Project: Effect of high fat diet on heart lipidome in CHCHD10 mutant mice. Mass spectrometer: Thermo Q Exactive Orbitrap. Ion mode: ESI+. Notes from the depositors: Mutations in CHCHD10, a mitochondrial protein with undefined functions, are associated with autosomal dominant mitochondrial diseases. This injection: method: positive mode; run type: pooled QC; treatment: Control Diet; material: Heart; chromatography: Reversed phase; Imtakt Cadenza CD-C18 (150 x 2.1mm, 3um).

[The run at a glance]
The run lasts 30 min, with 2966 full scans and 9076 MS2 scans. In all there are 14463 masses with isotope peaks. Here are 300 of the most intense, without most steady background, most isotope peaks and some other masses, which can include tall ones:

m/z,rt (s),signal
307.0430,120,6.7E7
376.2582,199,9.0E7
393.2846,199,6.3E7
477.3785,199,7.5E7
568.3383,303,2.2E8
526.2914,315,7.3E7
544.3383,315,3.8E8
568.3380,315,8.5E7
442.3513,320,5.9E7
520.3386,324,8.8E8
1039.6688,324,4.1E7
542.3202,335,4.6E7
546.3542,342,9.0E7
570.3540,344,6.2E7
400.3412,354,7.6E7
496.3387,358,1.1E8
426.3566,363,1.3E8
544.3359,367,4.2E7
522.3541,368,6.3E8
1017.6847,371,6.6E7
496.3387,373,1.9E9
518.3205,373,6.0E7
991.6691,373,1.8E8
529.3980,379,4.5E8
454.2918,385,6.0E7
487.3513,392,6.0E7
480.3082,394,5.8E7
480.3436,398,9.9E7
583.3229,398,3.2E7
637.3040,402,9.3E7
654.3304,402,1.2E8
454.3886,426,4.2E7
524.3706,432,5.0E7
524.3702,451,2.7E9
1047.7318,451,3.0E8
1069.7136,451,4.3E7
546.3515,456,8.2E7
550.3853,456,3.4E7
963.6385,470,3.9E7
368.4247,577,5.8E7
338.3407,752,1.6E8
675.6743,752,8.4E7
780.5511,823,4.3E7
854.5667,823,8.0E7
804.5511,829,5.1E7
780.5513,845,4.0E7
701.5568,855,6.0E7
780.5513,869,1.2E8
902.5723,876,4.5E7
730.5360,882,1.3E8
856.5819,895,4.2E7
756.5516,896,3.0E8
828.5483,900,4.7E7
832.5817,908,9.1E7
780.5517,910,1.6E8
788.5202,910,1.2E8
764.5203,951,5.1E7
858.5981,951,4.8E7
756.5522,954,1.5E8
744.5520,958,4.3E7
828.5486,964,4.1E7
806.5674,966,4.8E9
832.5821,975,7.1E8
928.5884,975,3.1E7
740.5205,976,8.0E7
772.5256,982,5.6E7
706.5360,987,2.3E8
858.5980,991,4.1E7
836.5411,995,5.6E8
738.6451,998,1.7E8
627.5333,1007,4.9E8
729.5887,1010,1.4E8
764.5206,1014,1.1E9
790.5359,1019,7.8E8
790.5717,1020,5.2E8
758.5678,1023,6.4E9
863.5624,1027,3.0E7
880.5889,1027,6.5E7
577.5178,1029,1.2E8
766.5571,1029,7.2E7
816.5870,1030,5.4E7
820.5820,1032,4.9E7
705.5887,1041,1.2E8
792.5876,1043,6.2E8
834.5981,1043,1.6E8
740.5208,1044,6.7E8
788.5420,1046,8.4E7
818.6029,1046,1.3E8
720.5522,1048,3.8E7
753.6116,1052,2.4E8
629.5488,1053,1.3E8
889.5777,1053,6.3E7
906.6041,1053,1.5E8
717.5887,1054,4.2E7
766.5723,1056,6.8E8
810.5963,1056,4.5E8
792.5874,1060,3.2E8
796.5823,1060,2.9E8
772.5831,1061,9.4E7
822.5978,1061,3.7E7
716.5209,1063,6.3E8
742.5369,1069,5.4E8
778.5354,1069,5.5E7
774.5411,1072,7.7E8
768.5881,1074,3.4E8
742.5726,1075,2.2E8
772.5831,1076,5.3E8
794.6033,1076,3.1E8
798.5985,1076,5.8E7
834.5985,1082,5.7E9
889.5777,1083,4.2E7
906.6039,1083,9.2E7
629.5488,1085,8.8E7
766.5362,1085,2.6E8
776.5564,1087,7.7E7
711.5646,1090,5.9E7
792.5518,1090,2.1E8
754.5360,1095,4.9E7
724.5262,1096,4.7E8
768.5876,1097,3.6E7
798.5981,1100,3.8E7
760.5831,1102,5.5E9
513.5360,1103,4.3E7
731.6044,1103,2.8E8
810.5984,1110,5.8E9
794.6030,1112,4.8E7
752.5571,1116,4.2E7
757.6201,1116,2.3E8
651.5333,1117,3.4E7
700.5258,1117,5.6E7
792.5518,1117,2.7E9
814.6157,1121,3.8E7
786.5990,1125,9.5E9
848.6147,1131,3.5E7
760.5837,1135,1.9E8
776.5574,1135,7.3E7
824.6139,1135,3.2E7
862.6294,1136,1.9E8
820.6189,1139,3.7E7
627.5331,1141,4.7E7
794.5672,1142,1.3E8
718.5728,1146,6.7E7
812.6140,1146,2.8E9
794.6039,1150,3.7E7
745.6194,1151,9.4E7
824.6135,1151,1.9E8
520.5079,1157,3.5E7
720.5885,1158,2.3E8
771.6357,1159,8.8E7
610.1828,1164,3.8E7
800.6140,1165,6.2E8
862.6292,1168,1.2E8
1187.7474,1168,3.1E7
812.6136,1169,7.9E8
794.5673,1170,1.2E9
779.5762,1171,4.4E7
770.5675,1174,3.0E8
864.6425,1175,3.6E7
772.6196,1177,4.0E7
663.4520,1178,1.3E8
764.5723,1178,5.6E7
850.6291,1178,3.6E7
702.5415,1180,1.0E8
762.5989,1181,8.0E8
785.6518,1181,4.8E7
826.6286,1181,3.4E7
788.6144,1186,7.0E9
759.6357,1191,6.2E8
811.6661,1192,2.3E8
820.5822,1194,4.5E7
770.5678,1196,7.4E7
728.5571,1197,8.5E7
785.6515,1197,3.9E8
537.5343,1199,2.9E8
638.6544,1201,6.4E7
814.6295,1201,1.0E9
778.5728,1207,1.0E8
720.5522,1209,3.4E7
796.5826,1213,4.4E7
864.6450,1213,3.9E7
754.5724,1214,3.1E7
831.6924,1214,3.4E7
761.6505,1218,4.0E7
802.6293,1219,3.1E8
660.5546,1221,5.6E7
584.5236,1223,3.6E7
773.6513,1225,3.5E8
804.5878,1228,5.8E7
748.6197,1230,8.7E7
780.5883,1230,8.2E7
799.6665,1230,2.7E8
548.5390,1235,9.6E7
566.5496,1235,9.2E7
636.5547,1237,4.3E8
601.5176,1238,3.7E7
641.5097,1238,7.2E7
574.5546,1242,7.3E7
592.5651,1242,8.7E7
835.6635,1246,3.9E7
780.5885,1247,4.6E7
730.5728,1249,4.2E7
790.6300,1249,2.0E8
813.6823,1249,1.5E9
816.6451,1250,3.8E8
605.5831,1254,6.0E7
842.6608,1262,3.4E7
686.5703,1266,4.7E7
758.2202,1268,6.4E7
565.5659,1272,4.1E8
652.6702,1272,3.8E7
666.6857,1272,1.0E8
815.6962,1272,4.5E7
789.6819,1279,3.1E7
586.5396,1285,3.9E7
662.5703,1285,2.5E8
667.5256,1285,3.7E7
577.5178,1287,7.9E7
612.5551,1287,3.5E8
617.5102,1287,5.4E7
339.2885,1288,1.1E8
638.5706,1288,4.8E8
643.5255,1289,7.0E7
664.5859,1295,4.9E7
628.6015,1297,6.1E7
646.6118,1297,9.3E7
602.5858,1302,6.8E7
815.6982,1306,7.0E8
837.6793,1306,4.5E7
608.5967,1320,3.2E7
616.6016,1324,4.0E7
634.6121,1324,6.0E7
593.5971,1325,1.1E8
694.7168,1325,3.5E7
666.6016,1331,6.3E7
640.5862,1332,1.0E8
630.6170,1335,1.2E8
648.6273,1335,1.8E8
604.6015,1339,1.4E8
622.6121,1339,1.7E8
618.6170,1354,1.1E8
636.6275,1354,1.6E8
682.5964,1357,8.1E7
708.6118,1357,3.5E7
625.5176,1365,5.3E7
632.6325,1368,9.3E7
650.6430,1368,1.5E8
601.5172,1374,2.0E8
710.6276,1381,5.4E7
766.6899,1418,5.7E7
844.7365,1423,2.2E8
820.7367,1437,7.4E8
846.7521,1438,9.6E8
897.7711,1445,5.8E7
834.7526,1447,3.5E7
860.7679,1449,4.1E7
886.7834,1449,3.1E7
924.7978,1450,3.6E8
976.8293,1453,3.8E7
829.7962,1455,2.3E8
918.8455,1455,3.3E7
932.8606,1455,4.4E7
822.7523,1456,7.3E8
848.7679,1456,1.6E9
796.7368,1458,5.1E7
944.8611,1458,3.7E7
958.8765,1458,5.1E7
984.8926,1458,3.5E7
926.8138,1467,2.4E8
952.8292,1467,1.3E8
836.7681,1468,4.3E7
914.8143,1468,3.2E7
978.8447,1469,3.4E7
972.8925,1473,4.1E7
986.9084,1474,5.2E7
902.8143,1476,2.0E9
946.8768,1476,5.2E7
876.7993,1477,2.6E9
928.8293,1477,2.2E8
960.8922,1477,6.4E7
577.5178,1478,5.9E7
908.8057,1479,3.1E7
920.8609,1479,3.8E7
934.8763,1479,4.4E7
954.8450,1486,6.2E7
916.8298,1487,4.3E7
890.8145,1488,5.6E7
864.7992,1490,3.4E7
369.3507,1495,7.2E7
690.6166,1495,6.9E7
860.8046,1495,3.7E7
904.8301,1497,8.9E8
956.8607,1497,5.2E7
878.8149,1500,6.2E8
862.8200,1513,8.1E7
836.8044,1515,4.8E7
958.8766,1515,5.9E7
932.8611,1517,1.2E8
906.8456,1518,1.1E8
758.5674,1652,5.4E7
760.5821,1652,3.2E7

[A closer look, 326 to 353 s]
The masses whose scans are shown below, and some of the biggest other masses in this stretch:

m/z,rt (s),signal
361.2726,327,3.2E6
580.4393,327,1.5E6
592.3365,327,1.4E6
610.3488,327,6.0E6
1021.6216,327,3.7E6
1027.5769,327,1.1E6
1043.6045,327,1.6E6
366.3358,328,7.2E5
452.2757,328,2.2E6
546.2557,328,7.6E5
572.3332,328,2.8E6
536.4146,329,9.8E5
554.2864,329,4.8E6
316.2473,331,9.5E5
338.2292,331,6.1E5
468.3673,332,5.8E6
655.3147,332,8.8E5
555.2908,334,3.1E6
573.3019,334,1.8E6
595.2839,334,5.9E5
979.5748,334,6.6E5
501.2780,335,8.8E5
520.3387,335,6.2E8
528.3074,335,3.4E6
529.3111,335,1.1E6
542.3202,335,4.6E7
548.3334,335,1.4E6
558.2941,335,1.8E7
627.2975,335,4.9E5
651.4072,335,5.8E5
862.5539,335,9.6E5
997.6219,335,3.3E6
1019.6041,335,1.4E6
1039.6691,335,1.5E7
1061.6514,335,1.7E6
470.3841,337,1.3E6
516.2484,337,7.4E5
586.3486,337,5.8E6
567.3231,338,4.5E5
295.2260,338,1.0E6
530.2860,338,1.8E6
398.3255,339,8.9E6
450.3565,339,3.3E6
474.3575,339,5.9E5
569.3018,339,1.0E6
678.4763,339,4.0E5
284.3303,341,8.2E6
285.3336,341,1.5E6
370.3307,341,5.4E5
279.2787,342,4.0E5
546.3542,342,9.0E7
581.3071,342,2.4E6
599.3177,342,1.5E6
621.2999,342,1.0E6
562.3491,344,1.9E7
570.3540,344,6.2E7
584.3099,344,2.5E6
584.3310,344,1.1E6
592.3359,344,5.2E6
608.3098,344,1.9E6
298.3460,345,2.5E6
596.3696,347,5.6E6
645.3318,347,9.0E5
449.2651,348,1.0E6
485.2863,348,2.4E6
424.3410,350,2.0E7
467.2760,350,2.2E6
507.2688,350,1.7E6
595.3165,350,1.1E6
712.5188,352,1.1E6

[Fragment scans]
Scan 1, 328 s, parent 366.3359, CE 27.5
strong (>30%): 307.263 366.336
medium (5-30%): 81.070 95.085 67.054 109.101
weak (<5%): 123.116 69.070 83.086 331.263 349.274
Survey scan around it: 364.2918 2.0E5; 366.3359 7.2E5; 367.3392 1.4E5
Tentatively the lipid FA 18:2 ester of choline (C23H44NO2, [M]+).
Peak formulas, by exact mass: 366.336 precursor | 307.263 C20H35O2+ | 123.116 C9H15+ | 109.101 C8H13+ | 95.085 C7H11+ | 81.070 C6H9+ | 69.070 C5H9+ | 67.054 C5H7+

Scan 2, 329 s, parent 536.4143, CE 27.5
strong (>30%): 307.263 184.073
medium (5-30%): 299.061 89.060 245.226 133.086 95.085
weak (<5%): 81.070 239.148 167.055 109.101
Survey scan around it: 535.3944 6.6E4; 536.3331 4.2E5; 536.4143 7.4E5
Low-mass fragments fit 133.086 C6H13O3+, 95.085 C7H11+, 89.060 C4H9O2+. No formula scored well. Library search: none.

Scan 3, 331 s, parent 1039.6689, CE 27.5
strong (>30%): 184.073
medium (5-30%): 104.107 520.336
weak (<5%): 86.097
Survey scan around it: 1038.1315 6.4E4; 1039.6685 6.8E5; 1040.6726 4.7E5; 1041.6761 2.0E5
Ion formula probably C52H101N2O14P2+. Class: Glycerophospholipids.
Peak formulas, by exact mass: 104.107 C5H14NO+

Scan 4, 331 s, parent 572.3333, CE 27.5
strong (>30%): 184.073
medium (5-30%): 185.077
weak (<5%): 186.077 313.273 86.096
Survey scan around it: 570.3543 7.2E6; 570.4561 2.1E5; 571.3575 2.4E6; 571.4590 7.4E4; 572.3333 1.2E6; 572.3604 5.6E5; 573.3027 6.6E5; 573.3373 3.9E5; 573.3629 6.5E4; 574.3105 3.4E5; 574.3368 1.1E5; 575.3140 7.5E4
Ion formula probably C29H51NO8P+.

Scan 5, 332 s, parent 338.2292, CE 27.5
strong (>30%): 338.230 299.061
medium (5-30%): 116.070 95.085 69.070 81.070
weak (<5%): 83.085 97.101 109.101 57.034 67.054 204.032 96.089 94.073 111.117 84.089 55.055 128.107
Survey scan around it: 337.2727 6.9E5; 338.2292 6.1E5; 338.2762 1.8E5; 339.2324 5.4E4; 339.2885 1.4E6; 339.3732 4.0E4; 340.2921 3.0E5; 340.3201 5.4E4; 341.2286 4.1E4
Composition C17H33NNaO4+; not identified further. Another ion of the same compound would help confirm this.

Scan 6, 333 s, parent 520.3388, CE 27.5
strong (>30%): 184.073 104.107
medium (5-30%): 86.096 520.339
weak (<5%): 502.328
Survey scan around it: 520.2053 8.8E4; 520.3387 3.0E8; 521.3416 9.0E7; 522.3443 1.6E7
[M+H]+ of LPC 18:2, C26H50NO7P (rule-based lipid annotation).
Peak formulas, by exact mass: 520.339 precursor | 502.328 C26H49NO6P+ | 104.107 C5H14NO+ | 86.096 C5H12N+

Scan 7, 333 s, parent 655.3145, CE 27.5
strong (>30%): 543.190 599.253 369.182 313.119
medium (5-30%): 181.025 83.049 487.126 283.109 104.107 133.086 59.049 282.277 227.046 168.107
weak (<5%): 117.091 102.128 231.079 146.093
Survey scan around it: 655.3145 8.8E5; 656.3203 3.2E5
Neutral losses: C4H8 to 599.253. Low-mass fragments fit 133.086 C6H13O3+, 104.107 C5H14NO+, 83.049 C5H7O+, 59.049 C3H7O+. No formula scored well. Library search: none.

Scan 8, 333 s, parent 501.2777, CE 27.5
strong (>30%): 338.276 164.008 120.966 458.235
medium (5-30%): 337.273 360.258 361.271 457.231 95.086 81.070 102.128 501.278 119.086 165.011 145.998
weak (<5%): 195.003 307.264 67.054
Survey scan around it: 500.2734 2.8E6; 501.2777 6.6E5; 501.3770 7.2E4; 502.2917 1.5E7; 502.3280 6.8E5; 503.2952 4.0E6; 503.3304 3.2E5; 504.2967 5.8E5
Ion formula probably C23H44NNaO7P+. What was isolated is the M+1 isotope of that ion.

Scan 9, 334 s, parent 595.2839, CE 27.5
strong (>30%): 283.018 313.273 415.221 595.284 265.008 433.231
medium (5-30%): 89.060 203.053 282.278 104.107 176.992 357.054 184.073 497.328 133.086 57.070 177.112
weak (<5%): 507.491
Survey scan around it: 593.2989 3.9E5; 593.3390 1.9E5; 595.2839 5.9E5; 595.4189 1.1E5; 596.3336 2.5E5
Likely the lipid LPI 16:0 (C25H49O12P, [M+Na]+).
Peak formulas, by exact mass: 595.284 precursor | 433.231 C19H39NaO7P+ | 415.221 C19H37NaO6P+ | 357.054 C9H19NaO11P+ | 313.273 C19H37O3+ | 283.018 C6H13NaO9P+ | 265.008 C6H11NaO8P+ | 203.053 C6H12NaO6+ | 177.112 C8H17O4+ | 176.992 C3H7NaO5P+ | 133.086 C6H13O3+ | 89.060 C4H9O2+ | 57.070 C4H9+

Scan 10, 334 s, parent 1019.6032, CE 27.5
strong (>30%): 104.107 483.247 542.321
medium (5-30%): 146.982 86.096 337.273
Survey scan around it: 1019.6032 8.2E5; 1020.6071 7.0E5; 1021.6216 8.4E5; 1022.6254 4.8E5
Low-mass fragments fit 104.107 C5H14NO+, 86.096 C5H12N+. No formula scored well. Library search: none.

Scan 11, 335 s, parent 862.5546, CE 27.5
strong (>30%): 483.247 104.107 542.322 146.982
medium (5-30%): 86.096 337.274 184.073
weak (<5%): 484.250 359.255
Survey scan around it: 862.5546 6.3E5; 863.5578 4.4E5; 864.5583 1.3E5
Low-mass fragments fit 104.107 C5H14NO+, 86.096 C5H12N+. No formula scored well. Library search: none.

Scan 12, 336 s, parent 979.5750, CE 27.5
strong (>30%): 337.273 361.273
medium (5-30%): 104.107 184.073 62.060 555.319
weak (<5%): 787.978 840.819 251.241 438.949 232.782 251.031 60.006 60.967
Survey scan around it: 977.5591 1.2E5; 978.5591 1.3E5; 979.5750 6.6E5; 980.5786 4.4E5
Low-mass fragments fit 104.107 C5H14NO+, 62.060 C2H8NO+. No formula scored well. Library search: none.

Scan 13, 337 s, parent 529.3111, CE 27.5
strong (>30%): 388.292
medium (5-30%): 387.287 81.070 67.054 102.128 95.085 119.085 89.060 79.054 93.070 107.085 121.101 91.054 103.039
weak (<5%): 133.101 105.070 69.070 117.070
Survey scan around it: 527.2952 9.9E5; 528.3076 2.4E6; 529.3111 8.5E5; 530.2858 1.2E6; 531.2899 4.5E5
Composition C27H47NO7P+; not identified further. What was isolated is the M+1 isotope of that ion.

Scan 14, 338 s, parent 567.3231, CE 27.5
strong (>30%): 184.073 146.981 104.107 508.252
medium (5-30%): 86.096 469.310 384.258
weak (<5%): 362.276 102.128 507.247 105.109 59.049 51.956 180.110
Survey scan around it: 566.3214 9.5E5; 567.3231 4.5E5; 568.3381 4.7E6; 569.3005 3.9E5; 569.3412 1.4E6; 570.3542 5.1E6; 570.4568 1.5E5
Composition C28H50NNaO7P+; not identified further. Class: Glycerophospholipids. What was isolated is the M+1 isotope of that ion.

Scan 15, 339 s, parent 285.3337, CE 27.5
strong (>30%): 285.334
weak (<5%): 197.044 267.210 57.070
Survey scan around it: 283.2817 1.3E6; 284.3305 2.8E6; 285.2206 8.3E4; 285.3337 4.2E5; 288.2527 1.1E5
Ion formula probably C19H42N+. What was isolated is the M+1 isotope of that ion.

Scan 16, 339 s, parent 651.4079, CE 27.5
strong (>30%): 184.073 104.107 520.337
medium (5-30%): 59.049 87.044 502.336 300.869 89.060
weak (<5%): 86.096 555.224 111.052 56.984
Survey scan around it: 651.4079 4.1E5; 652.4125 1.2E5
Low-mass fragments fit 104.107 C5H14NO+, 89.060 C4H9O2+, 87.044 C4H7O2+, 59.049 C3H7O+. Formula candidates: C30H60N4O9P+, score 0.47. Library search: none.

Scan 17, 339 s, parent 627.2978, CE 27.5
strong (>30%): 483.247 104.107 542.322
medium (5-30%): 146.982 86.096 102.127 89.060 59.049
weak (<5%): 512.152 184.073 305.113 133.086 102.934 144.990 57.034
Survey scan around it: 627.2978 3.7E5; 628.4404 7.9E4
Low-mass fragments fit 104.107 C5H14NO+, 102.127 C6H16N+, 89.060 C4H9O2+, 86.096 C5H12N+, 59.049 C3H7O+. No formula scored well. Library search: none.

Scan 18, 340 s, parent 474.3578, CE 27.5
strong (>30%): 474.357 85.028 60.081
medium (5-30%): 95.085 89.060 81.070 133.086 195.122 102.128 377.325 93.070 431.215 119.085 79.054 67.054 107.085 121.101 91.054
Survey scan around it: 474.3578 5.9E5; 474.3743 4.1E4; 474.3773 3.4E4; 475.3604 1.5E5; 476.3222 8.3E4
Composition C29H48NO4+; not identified further.
Peak formulas, by exact mass: 474.357 precursor | 121.101 C9H13+ | 119.085 C9H11+ | 107.085 C8H11+ | 102.128 C6H16N+ | 95.085 C7H11+ | 93.070 C7H9+ | 91.054 C7H7+ | 85.028 C4H5O2+ | 81.070 C6H9+ | 79.054 C6H7+ | 67.054 C5H7+ | 60.081 C3H10N+

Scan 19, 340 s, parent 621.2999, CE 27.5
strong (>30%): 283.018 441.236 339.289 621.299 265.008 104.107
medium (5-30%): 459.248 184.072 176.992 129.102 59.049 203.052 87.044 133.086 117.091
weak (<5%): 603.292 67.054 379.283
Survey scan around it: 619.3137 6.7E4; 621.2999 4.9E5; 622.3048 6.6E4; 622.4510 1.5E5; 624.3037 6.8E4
Neutral losses: C6H10O5 to 459.248, C6H12O6 to 441.236. Low-mass fragments fit 133.086 C6H13O3+, 129.102 C6H13N2O+, 117.091 C6H13O2+, 104.107 C5H14NO+, 87.044 C4H7O2+, 59.049 C3H7O+. No formula scored well. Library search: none.

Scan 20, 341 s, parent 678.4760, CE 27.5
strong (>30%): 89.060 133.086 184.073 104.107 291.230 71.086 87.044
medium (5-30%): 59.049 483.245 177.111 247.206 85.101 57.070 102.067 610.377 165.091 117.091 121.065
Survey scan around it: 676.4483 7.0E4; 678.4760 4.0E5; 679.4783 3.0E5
Low-mass fragments fit 133.086 C6H13O3+, 121.065 C8H9O+, 117.091 C6H13O2+, 104.107 C5H14NO+, 89.060 C4H9O2+, 87.044 C4H7O2+, 85.101 C6H13+, 71.086 C5H11+, 59.049 C3H7O+, 57.070 C4H9+. No formula scored well. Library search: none.

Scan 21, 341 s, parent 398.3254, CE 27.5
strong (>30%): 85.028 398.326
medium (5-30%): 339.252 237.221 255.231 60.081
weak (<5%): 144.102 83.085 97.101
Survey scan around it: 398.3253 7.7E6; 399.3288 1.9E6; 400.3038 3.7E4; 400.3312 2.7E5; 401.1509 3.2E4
Fragments are those of a acylcarnitine. Mass fits CAR 16:1, C23H43NO4, as [M+H]+.
Peak formulas, by exact mass: 398.326 precursor | 339.252 C20H35O4+ | 255.231 C16H31O2+ | 237.221 C16H29O+ | 85.028 C4H5O2+ | 60.081 C3H10N+

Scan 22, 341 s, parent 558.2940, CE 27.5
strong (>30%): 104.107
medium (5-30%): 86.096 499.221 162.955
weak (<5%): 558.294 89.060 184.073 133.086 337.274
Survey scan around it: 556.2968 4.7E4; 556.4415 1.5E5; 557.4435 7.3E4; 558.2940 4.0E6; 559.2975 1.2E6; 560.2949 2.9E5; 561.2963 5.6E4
Elutes with scan 6, and together they fit one molecule, C26H50NO7P, as [M+H]+ there and [M+K]+ here. Likely the lipid LPC 18:2 (C26H50NO7P, [M+K]+).
Peak formulas, by exact mass: 558.294 precursor | 499.221 C23H41KO7P+ | 162.955 C2H5KO4P+ | 104.107 C5H14NO+ | 86.096 C5H12N+

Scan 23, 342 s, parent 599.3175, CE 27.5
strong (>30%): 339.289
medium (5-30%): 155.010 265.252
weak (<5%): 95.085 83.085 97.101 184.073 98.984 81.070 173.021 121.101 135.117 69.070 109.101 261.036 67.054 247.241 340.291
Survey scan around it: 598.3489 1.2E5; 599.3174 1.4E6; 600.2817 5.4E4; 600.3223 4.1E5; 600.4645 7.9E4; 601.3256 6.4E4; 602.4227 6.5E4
Lipid LPI 18:1 (C27H51O12P, [M+H]+); chains and positions are not fixed.
Peak formulas, by exact mass: 339.289 C21H39O3+ | 265.252 C18H33O+ | 155.010 C3H8O5P+ | 97.101 C7H13+ | 95.085 C7H11+ | 83.085 C6H11+

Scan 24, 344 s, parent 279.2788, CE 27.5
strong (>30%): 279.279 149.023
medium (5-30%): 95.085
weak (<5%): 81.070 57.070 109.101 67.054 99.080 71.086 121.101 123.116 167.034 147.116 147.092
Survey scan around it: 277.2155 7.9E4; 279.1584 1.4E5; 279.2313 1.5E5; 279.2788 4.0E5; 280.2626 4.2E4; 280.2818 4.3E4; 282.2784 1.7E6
Low-mass fragments fit 109.101 C8H13+, 95.085 C7H11+, 81.070 C6H9+, 71.086 C5H11+, 67.054 C5H7+, 57.070 C4H9+. No formula scored well. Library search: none.

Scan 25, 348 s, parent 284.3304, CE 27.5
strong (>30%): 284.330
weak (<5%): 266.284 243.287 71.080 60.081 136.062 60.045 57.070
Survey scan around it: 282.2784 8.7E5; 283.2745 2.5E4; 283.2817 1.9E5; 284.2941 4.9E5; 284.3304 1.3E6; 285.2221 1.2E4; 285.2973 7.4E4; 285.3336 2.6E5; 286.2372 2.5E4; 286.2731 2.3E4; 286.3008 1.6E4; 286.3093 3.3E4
Ion formula probably C19H42N+. A better scan would help confirm this.

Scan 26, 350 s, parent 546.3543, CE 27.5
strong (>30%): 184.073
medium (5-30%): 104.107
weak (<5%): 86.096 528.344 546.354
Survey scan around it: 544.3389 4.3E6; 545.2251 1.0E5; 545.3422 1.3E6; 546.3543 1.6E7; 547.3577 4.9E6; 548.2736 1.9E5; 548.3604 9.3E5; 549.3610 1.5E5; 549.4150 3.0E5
Level 3: LPC 20:3 | C28H52NO7P | [M+H]+. Double-bond position and branching are not determined.
Peak formulas, by exact mass: 546.354 precursor | 104.107 C5H14NO+ | 86.096 C5H12N+

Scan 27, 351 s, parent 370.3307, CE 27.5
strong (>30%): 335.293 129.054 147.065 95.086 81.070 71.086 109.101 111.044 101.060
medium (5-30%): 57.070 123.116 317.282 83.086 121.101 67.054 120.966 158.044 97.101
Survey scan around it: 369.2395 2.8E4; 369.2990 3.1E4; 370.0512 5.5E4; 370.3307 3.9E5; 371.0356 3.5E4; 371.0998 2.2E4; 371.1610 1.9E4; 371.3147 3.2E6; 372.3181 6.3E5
C22H44NO3+; most likely C22H43NO3 as [M+H]+. No structure assigned.
Peak formulas, by exact mass: 335.293 C22H39O2+ | 317.282 C22H37O+ | 129.054 C6H9O3+ | 123.116 C9H15+ | 121.101 C9H13+ | 111.044 C6H7O2+ | 109.101 C8H13+ | 101.060 C5H9O2+ | 97.101 C7H13+ | 95.086 C7H11+ | 83.086 C6H11+ | 81.070 C6H9+ | 71.086 C5H11+ | 67.054 C5H7+ | 57.070 C4H9+

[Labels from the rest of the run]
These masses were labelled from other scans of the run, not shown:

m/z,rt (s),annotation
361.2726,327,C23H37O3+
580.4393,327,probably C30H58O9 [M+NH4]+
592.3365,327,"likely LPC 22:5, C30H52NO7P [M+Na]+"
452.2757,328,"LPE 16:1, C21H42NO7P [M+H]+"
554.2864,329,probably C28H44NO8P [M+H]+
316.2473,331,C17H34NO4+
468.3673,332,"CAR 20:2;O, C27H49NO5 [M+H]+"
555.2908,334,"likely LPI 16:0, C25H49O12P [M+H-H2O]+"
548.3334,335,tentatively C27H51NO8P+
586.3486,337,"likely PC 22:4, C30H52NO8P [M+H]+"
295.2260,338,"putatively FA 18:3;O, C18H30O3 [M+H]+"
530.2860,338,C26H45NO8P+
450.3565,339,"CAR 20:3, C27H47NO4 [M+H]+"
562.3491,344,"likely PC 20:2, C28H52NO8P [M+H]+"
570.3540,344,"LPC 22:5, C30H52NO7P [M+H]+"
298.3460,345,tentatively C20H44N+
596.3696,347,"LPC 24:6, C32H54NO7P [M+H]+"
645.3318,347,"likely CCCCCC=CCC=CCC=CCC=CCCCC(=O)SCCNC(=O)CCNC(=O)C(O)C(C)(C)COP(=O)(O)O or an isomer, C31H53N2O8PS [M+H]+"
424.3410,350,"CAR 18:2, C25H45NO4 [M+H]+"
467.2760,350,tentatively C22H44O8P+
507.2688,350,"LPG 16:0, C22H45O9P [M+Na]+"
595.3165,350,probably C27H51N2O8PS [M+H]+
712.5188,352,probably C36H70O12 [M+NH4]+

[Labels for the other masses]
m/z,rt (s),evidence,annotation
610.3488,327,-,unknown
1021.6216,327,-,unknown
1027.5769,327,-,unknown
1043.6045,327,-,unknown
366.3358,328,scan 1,"tentatively FA 18:2 ester of choline, C23H44NO2 [M]+"
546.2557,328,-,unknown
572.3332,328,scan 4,tentatively C29H51NO8P+
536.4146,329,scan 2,unknown
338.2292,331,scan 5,probably C17H33NNaO4+
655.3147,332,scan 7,unknown
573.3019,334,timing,probably [M+H]+ of the molecule that gives 595.2839 (likely LPI 16:0)
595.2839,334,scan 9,"likely LPI 16:0, C25H49O12P [M+Na]+"
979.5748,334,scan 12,unknown
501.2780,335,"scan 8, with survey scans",probably an isotope peak of 500.2733
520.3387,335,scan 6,"LPC 18:2, C26H50NO7P [M+H]+"
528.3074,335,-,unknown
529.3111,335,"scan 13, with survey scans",probably an isotope peak of 528.3074
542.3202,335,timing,probably [M+Na]+ of the molecule that gives 520.3387 (LPC 18:2)
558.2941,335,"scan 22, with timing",probably [M+K]+ of the molecule that gives 520.3387 (LPC 18:2)
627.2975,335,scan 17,unknown
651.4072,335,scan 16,unknown
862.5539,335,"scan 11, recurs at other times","unknown (perhaps background, or a peak's tail)"
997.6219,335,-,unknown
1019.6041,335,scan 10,unknown
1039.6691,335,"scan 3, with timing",probably [2M+H]+ of the molecule that gives 520.3387 (LPC 18:2)
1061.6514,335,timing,probably [2M+Na]+ of the molecule that gives 520.3387 (LPC 18:2)
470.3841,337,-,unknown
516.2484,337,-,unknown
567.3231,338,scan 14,perhaps an isotope peak of C28H50NNaO7P+
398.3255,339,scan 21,"CAR 16:1, C23H43NO4 [M+H]+"
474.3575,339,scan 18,C29H48NO4+
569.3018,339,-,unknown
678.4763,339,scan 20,unknown
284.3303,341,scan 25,tentatively C19H42N+
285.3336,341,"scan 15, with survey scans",probably an isotope peak of 284.3303
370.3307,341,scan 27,probably C22H43NO3 [M+H]+
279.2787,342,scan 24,unknown
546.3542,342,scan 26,"LPC 20:3, C28H52NO7P [M+H]+"
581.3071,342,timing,probably [M+H-H2O]+ of the molecule that gives 599.3177 (LPI 18:1)
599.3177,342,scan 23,"LPI 18:1, C27H51O12P [M+H]+"
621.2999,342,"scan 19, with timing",probably [M+Na]+ of the molecule that gives 599.3177 (LPI 18:1)
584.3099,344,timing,probably [M+K]+ of the molecule that gives 546.3542 (LPC 20:3)
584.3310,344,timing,probably [M+Na]+ of the molecule that gives 562.3491 (likely PC 20:2)
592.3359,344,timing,probably [M+Na]+ of the molecule that gives 570.3540 (LPC 22:5)
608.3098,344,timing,probably [M+K]+ of the molecule that gives 570.3540 (LPC 22:5)
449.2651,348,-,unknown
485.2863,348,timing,probably [M+H]+ of the molecule that gives 507.2688 (LPG 16:0)

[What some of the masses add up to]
- At 334 s, 2 masses probably come from one molecule, likely LPI 16:0 (C25H49O12P): 595.2839 [M+Na]+ and 573.3019 [M+H]+.
- At 335 s, 5 masses probably come from one molecule, LPC 18:2 (C26H50NO7P): 520.3387 [M+H]+, 542.3202 [M+Na]+, 558.2941 [M+K]+, 1039.6691 [2M+H]+ and 1061.6514 [2M+Na]+.
- At 342 s, 2 masses probably come from one molecule, LPC 20:3 (C28H52NO7P): 546.3542 [M+H]+ and 584.3099 [M+K]+.
- At 342 s, 3 masses probably come from one molecule, LPI 18:1 (C27H51O12P): 599.3177 [M+H]+, 621.2999 [M+Na]+ and 581.3071 [M+H-H2O]+.
- At 344 s, 3 masses probably come from one molecule, LPC 22:5 (C30H52NO7P): 570.3540 [M+H]+, 592.3359 [M+Na]+ and 608.3098 [M+K]+.
- At 344 s, 2 masses probably come from one molecule, likely PC 20:2 (C28H52NO8P): 562.3491 [M+H]+ and 584.3310 [M+Na]+.
- At 350 s, 2 masses probably come from one molecule, LPG 16:0 (C22H45O9P): 507.2688 [M+Na]+ and 485.2863 [M+H]+.